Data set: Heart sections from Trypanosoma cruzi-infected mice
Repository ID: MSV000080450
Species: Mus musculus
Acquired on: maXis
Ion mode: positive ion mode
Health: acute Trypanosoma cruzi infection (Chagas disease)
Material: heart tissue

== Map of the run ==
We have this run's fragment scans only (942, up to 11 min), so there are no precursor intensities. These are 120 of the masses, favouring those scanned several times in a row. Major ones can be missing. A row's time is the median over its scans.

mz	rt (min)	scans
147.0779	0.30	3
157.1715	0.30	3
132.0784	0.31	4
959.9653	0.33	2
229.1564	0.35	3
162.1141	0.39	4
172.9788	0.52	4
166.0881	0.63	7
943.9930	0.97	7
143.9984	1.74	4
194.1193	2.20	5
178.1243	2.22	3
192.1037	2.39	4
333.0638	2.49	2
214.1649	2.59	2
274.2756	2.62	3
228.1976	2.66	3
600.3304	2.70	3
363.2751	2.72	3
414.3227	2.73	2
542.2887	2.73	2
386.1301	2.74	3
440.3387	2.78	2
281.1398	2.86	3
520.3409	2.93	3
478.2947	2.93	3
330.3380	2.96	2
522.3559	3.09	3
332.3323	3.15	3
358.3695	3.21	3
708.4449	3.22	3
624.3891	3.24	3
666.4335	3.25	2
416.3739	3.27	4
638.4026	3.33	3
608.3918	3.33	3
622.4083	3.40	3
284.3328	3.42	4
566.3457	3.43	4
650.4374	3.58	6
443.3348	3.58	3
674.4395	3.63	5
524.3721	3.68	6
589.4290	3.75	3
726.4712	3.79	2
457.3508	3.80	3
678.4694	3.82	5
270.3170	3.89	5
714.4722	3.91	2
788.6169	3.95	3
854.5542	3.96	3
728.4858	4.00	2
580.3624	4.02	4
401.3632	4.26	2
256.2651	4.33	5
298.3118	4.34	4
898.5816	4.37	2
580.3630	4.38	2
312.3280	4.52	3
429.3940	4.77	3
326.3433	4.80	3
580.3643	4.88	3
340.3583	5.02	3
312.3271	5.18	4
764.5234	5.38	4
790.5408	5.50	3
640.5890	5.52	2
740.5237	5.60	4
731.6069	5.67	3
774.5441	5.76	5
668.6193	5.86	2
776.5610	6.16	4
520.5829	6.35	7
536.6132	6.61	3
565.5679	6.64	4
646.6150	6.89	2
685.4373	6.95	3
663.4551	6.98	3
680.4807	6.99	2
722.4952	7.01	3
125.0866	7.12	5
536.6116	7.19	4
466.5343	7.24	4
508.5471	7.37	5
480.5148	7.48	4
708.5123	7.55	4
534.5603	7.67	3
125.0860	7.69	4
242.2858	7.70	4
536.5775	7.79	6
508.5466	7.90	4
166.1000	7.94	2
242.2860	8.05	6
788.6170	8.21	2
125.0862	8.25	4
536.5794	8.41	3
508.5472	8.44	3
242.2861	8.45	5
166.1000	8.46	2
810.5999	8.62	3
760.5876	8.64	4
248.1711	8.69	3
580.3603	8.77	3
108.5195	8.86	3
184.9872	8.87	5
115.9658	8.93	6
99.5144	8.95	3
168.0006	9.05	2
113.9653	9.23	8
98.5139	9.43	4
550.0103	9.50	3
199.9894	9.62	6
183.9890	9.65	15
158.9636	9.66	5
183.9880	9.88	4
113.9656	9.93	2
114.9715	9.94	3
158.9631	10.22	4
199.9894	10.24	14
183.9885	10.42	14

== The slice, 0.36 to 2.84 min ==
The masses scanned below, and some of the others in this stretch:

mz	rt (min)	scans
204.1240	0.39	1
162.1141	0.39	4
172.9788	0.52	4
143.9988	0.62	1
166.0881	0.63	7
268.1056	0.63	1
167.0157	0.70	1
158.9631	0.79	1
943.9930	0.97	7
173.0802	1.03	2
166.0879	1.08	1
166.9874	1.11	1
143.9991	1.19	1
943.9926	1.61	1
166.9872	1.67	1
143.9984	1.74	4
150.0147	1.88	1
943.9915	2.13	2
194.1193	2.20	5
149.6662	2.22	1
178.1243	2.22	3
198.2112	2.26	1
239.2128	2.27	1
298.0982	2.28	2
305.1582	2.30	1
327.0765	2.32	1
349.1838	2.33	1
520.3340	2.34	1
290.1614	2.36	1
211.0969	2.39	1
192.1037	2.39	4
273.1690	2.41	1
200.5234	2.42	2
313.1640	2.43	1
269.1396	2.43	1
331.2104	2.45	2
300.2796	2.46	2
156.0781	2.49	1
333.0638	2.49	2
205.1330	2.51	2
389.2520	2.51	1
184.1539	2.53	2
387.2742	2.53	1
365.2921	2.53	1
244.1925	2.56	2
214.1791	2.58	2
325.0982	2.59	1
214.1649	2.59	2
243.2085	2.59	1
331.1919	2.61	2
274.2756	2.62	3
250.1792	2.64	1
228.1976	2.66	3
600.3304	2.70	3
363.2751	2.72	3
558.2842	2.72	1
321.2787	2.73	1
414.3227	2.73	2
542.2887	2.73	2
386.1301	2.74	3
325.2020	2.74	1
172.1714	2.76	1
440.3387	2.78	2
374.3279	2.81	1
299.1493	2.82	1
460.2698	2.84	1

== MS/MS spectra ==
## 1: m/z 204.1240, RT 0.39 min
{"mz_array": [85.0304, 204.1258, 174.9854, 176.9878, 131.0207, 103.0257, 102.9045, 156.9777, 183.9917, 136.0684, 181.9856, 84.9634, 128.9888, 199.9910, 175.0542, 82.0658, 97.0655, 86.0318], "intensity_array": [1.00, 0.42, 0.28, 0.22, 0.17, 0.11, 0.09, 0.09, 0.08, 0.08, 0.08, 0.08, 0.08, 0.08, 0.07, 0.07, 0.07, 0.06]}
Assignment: Best ion formula, uncertain: C9H18NO4+. Some main peaks are unassigned, so the spectrum may be mixed.

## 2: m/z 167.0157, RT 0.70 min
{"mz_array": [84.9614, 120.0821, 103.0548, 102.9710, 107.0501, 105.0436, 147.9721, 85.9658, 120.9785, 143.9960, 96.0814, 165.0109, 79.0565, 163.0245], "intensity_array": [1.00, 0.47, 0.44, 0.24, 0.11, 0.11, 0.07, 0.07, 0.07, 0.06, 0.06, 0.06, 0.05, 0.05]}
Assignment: Reads as inorganic or metal-containing ion. This scan alone may not settle the call. (p = 0.68)

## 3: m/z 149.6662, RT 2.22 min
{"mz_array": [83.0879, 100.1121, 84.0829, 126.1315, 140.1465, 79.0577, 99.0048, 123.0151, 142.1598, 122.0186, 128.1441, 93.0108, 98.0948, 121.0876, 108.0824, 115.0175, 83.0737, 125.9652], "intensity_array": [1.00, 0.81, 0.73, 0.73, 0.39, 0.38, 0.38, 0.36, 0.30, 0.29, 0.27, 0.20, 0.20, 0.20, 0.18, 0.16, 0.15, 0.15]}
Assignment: Unknown.

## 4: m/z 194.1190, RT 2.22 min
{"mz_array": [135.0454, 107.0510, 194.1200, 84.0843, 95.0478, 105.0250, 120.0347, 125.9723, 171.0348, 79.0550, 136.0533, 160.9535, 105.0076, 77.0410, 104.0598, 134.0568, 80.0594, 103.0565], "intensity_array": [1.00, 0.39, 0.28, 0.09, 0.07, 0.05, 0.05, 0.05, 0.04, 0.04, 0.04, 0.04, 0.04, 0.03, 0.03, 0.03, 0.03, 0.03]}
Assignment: The ion is C11H16NO2+. This scan alone may not settle the call. (p = 0.97).
Peak formulas, by exact mass: 107.0510 C7H7O+ (C4H9NO lost); 135.0454 C8H7O2+ (C3H9N lost); 194.1200 C11H16NO2+ precursor

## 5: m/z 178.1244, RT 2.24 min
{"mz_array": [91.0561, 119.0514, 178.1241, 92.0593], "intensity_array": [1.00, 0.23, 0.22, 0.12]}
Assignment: The ion is C11H16NO+. This scan alone may not settle the call. (p = 0.91).
Peak formulas, by exact mass: 91.0561 C7H7+ (C4H9NO lost); 178.1241 C11H16NO+ precursor
Chance of each structure for C11H16NO [M]+: (2-formylphenyl)methyl-trimethylazanium, C[N+](C)(C)Cc1ccccc1C=O 0.31; (4-formylphenyl)methyl-trimethylazanium, C[N+](C)(C)Cc1ccc(C=O)cc1 0.20; trimethyl-(2-oxo-1-phenylethyl)azanium, C[N+](C)(C)C(C=O)c1ccccc1 0.04; trimethyl(phenacyl)azanium, C[N+](C)(C)CC(=O)c1ccccc1 0.04; something else 0.41

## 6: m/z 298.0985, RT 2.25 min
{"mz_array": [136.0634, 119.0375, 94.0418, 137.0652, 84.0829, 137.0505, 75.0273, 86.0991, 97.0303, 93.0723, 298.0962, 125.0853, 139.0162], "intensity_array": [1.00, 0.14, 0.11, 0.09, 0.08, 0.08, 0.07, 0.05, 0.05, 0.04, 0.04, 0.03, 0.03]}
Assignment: Tentatively 5'-methylthioadenosine, CSCC1OC(n2cnc3c(N)ncnc32)C(O)C1O (C11H15N5O3S, [M+H]+). (p = 0.58). Likely class: 5'-deoxyribonucleosides.
Peak formulas, by exact mass: 75.0273 C3H7S+; 97.0303 C5H5O2+; 136.0634 C5H6N5+ (C6H10O3S lost); 298.0962 C11H16N5O3S+ precursor
Chance of each structure for C11H15N5O3S [M+H]+: 5'-methylthioadenosine, CSCC1OC(n2cnc3c(N)ncnc32)C(O)C1O 0.58; CSC1C(O)C(CO)OC1n1cnc2c(N)ncnc21 0.04; CC1(n2cnc3c(N)ncnc32)OC(CO)C(O)C1S 0.03; something else 0.35

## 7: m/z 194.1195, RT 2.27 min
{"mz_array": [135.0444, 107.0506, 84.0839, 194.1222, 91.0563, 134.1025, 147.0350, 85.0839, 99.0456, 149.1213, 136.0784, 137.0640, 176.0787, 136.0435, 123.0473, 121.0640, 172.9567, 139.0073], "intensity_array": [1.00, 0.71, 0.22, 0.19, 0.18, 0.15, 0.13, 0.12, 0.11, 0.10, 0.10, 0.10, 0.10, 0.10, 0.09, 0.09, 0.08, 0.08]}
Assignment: Best ion formula, uncertain: C11H16NO2+. (p = 0.82).
Peak formulas, by exact mass: 99.0456 C5H7O2+ (C6H9N lost); 107.0506 C7H7O+ (C4H9NO lost); 121.0640 C8H9O+ (C3H7NO lost); 135.0444 C8H7O2+ (C3H9N lost)

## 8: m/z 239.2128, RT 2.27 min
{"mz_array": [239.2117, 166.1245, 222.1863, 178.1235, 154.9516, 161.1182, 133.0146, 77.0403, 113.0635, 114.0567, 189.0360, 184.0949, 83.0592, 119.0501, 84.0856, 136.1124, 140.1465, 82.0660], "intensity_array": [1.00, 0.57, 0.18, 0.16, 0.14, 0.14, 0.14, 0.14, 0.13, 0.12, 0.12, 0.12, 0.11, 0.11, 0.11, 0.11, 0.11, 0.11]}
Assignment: Losses from the precursor: NH3 to 222.1863. Small ions: 166.1245 C10H16NO+, 82.0660 C5H8N+. Candidate ion formulas, none certain: C14H27N2O+ 0.48.

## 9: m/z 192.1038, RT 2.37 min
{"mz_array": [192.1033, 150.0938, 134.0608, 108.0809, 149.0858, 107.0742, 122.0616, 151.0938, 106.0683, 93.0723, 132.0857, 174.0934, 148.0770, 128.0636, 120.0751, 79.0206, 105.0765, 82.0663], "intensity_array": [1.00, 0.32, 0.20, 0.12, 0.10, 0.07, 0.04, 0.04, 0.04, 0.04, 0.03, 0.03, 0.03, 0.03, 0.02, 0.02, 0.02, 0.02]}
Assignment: The ion is C11H14NO2+. This scan alone may not settle the call.

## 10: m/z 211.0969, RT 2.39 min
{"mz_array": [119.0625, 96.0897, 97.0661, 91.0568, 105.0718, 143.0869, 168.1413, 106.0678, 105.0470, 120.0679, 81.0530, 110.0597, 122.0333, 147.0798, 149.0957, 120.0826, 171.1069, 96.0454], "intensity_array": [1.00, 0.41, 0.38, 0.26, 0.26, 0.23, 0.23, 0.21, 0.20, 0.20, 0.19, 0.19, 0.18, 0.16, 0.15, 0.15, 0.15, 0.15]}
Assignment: Small ions: 143.0869 C11H11+, 97.0661 C6H9O+.

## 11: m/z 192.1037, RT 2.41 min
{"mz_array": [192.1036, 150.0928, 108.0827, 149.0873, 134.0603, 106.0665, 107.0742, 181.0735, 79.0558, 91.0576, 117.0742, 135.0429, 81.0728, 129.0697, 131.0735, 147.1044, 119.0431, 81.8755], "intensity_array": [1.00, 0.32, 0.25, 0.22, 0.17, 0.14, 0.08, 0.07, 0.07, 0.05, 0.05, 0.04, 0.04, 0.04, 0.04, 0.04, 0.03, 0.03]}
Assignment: Best ion formula, uncertain: C11H14NO2+. (p = 0.59).
Peak formulas, by exact mass: 79.0558 C6H7+ (C5H7NO2 lost); 106.0665 C7H8N+ (C4H6O2 lost); 129.0697 C10H9+ (CH5NO2 lost); 134.0603 C8H8NO+ (C3H6O lost); 150.0928 C9H12NO+ (C2H2O lost); 192.1036 C11H14NO2+ precursor

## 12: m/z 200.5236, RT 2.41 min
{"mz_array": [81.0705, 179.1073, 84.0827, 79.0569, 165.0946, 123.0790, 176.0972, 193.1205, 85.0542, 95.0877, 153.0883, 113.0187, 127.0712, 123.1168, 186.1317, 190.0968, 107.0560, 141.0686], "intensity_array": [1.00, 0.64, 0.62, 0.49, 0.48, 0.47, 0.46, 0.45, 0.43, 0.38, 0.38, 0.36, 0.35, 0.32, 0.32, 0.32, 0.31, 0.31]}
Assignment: Unknown.

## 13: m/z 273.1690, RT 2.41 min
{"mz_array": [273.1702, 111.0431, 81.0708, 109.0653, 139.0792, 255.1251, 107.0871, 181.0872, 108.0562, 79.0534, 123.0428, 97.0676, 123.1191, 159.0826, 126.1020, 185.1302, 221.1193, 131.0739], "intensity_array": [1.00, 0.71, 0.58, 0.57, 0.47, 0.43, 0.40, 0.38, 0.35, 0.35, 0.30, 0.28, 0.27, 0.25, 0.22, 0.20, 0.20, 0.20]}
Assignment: Small ions: 107.0871 C8H11+, 81.0708 C6H9+.

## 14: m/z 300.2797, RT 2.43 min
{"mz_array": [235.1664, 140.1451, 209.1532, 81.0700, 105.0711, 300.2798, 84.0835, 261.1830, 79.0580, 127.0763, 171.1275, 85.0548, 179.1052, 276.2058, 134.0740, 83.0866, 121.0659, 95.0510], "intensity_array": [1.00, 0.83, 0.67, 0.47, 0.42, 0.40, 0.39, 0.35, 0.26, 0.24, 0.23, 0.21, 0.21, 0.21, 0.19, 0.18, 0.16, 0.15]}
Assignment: Small ions: 95.0510 C6H7O+, 83.0866 C6H11+.

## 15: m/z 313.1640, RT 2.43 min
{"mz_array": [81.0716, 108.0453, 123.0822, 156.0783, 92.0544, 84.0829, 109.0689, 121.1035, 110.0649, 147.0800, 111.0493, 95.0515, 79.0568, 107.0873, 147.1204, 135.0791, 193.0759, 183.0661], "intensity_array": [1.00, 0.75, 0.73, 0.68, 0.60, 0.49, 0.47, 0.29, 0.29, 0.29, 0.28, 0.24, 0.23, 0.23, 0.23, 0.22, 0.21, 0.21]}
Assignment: Best ion formula, uncertain: C16H25O6+. Some main peaks are unassigned, so the spectrum may be mixed.

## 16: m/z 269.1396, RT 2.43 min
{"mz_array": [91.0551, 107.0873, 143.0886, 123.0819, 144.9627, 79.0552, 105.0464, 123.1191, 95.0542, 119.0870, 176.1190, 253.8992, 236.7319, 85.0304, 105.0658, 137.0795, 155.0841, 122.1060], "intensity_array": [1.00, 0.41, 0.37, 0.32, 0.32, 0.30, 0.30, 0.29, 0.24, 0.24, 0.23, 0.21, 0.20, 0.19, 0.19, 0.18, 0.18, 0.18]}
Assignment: Best ion formula, uncertain: C14H21O5+. This scan alone may not settle the call. Some main peaks are unassigned, so the spectrum may be mixed.

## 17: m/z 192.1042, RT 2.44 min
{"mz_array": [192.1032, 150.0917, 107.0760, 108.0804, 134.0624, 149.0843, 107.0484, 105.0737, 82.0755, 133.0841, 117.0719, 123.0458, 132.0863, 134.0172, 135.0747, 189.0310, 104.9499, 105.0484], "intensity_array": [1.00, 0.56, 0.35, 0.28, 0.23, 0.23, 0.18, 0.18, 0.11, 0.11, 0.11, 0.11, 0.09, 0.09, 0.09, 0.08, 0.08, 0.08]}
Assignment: Losses from the precursor: C2H5NO2 to 117.0719.

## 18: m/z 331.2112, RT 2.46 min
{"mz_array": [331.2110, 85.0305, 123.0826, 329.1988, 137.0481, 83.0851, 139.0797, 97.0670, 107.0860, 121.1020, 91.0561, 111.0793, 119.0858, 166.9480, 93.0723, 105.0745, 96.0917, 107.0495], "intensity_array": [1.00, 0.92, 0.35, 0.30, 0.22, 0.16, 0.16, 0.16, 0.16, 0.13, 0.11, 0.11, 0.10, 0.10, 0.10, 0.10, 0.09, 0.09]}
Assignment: Small ions: 121.1020 C9H13+, 107.0860 C8H11+, 83.0851 C6H11+.

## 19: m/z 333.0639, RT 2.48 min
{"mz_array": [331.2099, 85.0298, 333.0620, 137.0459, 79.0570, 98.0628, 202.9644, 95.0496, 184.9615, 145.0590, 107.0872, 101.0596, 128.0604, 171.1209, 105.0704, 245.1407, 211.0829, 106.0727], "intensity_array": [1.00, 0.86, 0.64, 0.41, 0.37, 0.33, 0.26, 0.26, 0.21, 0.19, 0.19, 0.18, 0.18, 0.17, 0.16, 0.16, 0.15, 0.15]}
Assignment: Best ion formula, uncertain: C12H14N4NaO4S+. This ion alone may not settle the call. (p = 0.81).
Peak formulas, by exact mass: 85.0298 C4H5O2+; 95.0496 C6H7O+; 101.0596 C5H9O2+; 105.0704 C8H9+; 107.0872 C8H11+; 137.0459 C5H5N4O+ (C7H9NaO3S lost); 333.0620 C12H14N4NaO4S+ precursor

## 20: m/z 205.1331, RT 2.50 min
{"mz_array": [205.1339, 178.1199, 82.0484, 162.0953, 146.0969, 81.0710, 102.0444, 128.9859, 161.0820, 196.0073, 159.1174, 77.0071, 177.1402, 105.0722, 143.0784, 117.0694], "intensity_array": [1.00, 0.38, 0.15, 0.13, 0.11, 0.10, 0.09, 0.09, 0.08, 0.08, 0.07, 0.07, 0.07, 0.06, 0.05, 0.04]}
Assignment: Best ion formula, uncertain: C12H17N2O+. This scan alone may not settle the call.

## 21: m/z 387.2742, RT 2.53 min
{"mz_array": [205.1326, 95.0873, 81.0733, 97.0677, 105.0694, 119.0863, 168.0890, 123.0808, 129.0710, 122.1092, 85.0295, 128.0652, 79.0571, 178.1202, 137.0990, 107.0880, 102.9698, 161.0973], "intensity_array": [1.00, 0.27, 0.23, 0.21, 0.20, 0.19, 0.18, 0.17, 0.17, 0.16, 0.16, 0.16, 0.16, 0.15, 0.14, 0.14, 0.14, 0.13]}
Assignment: Best ion formula, uncertain: C21H39O6+. Some main peaks are unassigned, so the spectrum may be mixed.

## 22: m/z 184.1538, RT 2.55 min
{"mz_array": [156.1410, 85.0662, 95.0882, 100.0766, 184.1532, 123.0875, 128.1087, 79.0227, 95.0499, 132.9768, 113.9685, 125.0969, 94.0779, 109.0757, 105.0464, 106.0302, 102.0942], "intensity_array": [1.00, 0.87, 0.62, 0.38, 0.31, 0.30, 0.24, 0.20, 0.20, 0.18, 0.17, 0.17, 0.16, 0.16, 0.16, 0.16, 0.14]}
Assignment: Unknown.

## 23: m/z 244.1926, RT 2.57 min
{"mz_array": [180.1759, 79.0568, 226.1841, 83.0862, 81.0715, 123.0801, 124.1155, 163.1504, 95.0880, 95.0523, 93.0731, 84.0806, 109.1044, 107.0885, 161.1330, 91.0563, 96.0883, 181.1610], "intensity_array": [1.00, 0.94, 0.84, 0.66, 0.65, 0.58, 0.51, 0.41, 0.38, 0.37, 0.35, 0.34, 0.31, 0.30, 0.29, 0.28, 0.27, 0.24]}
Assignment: Best ion formula, uncertain: C13H26NO3+. Some main peaks are unassigned, so the spectrum may be mixed.

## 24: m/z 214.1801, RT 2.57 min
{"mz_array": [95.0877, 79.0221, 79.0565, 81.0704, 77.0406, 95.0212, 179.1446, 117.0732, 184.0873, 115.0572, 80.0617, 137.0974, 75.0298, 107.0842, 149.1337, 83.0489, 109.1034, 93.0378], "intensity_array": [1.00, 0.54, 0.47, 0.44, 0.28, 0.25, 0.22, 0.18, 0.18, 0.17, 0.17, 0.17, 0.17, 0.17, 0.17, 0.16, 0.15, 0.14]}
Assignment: Best ion formula, uncertain: C12H24NO2+. Some main peaks are unassigned, so the spectrum may be mixed.

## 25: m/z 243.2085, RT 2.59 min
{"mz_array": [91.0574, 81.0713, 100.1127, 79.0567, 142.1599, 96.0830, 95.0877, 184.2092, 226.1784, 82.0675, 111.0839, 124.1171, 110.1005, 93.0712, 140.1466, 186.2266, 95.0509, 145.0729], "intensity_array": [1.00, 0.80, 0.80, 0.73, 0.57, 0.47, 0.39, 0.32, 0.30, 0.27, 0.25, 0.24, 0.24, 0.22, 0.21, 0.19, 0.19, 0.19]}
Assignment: Small ions: 142.1599 C9H20N+, 100.1127 C6H14N+, 93.0712 C7H9+, 81.0713 C6H9+.

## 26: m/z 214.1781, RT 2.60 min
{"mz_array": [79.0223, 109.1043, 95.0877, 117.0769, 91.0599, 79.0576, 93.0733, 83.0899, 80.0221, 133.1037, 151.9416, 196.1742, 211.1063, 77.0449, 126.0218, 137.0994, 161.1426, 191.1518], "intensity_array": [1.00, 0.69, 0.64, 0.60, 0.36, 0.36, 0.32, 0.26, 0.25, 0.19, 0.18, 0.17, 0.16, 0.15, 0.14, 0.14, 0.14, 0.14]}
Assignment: The ion is C12H24NO2+. This scan alone may not settle the call. Some main peaks are unassigned, so the spectrum may be mixed.

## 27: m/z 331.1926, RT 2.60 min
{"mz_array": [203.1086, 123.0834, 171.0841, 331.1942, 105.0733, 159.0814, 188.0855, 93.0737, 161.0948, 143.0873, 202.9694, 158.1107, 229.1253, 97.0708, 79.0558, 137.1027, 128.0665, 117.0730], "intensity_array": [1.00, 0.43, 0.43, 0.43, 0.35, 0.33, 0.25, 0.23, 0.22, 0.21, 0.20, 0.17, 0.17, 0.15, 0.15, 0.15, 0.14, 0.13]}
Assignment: The ion is C20H27O4+. This scan alone may not settle the call. Some main peaks are unassigned, so the spectrum may be mixed.

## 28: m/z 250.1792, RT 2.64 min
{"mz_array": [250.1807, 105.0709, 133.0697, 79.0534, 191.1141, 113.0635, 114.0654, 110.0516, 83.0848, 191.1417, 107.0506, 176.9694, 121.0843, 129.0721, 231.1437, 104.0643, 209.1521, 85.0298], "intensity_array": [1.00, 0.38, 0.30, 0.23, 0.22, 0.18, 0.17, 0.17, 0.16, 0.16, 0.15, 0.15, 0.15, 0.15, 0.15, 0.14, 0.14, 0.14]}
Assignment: The ion is C13H25NNaO2+. This ion alone may not settle the call.

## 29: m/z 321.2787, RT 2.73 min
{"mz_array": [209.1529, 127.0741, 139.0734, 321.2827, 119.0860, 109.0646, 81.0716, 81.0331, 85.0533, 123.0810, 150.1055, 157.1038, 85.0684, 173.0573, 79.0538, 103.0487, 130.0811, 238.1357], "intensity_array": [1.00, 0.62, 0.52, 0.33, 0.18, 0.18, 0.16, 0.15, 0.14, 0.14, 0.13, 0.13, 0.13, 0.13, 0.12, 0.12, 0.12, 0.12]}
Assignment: Best ion formula, uncertain: C21H37O2+. This scan alone may not settle the call.

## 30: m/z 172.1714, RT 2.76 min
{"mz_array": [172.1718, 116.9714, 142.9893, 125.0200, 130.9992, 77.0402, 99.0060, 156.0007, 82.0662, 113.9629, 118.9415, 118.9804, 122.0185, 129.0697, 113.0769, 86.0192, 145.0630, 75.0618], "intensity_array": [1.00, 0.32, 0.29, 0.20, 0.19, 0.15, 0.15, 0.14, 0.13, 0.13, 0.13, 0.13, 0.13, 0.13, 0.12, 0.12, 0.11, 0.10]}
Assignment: Best ion formula, uncertain: C10H22NO+. This scan alone may not settle the call. Some main peaks are unassigned, so the spectrum may be mixed.

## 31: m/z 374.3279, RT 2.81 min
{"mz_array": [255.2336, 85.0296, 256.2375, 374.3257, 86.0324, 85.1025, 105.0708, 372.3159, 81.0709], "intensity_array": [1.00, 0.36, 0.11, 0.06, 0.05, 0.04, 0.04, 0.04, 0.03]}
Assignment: Best ion formula, uncertain: C21H44NO4+. (p = 0.90).
Peak formulas, by exact mass: 85.0296 C4H5O2+; 255.2336 C16H31O2+ (C5H13NO2 lost); 374.3257 C21H44NO4+ precursor
Chance of each structure for C21H44NO4 [M]+: bis(2-hydroxyethyl)-methyl-(2-tetradecanoyloxyethyl)azanium, CCCCCCCCCCCCCC(=O)OCC[N+](C)(CCO)CCO 0.10; something else 0.90

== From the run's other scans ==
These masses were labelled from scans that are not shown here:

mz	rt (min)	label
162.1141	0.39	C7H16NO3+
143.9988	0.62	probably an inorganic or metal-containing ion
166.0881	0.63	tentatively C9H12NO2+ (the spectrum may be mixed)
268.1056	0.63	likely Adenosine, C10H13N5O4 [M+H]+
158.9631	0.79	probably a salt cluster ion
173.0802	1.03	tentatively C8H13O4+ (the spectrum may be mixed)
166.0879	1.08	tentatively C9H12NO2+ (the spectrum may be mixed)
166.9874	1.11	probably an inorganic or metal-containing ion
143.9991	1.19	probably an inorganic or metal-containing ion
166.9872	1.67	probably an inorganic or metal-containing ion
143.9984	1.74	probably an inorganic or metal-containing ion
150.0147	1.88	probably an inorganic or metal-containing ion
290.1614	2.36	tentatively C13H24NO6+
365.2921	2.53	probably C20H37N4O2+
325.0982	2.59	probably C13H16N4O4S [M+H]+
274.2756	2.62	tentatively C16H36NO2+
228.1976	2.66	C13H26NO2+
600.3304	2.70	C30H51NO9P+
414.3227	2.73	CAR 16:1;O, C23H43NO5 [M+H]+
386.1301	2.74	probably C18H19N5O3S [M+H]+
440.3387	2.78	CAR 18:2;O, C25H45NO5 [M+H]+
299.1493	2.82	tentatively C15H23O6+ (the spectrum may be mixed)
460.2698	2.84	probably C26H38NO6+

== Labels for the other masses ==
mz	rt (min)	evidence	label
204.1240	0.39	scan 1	tentatively C9H18NO4+ (the spectrum may be mixed)
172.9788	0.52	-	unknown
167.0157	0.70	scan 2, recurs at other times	probably an inorganic or metal-containing ion (perhaps background, or a peak's tail)
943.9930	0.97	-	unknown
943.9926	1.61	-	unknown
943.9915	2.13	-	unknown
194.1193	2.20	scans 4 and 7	probably C11H16NO2+
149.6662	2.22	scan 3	unknown
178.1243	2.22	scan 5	probably C11H16NO+
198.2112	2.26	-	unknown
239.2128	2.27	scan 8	unknown
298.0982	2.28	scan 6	tentatively 5'-methylthioadenosine, C11H15N5O3S [M+H]+
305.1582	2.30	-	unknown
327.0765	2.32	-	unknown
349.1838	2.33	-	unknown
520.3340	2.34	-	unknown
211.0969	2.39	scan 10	unknown
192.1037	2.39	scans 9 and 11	probably C11H14NO2+
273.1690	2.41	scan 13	unknown
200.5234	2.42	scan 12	unknown
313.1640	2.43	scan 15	tentatively C16H25O6+ (the spectrum may be mixed)
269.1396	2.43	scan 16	tentatively C14H21O5+ (the spectrum may be mixed)
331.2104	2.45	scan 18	unknown
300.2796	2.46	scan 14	unknown
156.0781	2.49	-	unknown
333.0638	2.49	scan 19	tentatively C12H14N4NaO4S+
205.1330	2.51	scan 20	tentatively C12H17N2O+
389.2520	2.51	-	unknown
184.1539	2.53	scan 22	unknown
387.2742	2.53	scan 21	tentatively C21H39O6+ (the spectrum may be mixed)
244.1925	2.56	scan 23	tentatively C13H26NO3+ (the spectrum may be mixed)
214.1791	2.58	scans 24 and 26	tentatively C12H24NO2+ (the spectrum may be mixed)
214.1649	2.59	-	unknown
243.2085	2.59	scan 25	unknown
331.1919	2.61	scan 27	probably C20H27O4+ (the spectrum may be mixed)
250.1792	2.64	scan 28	probably C13H25NNaO2+
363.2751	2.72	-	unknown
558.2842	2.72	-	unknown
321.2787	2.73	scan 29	tentatively C21H37O2+
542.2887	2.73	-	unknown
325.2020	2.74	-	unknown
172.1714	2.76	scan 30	tentatively C10H22NO+ (the spectrum may be mixed)
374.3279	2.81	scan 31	tentatively C21H44NO4+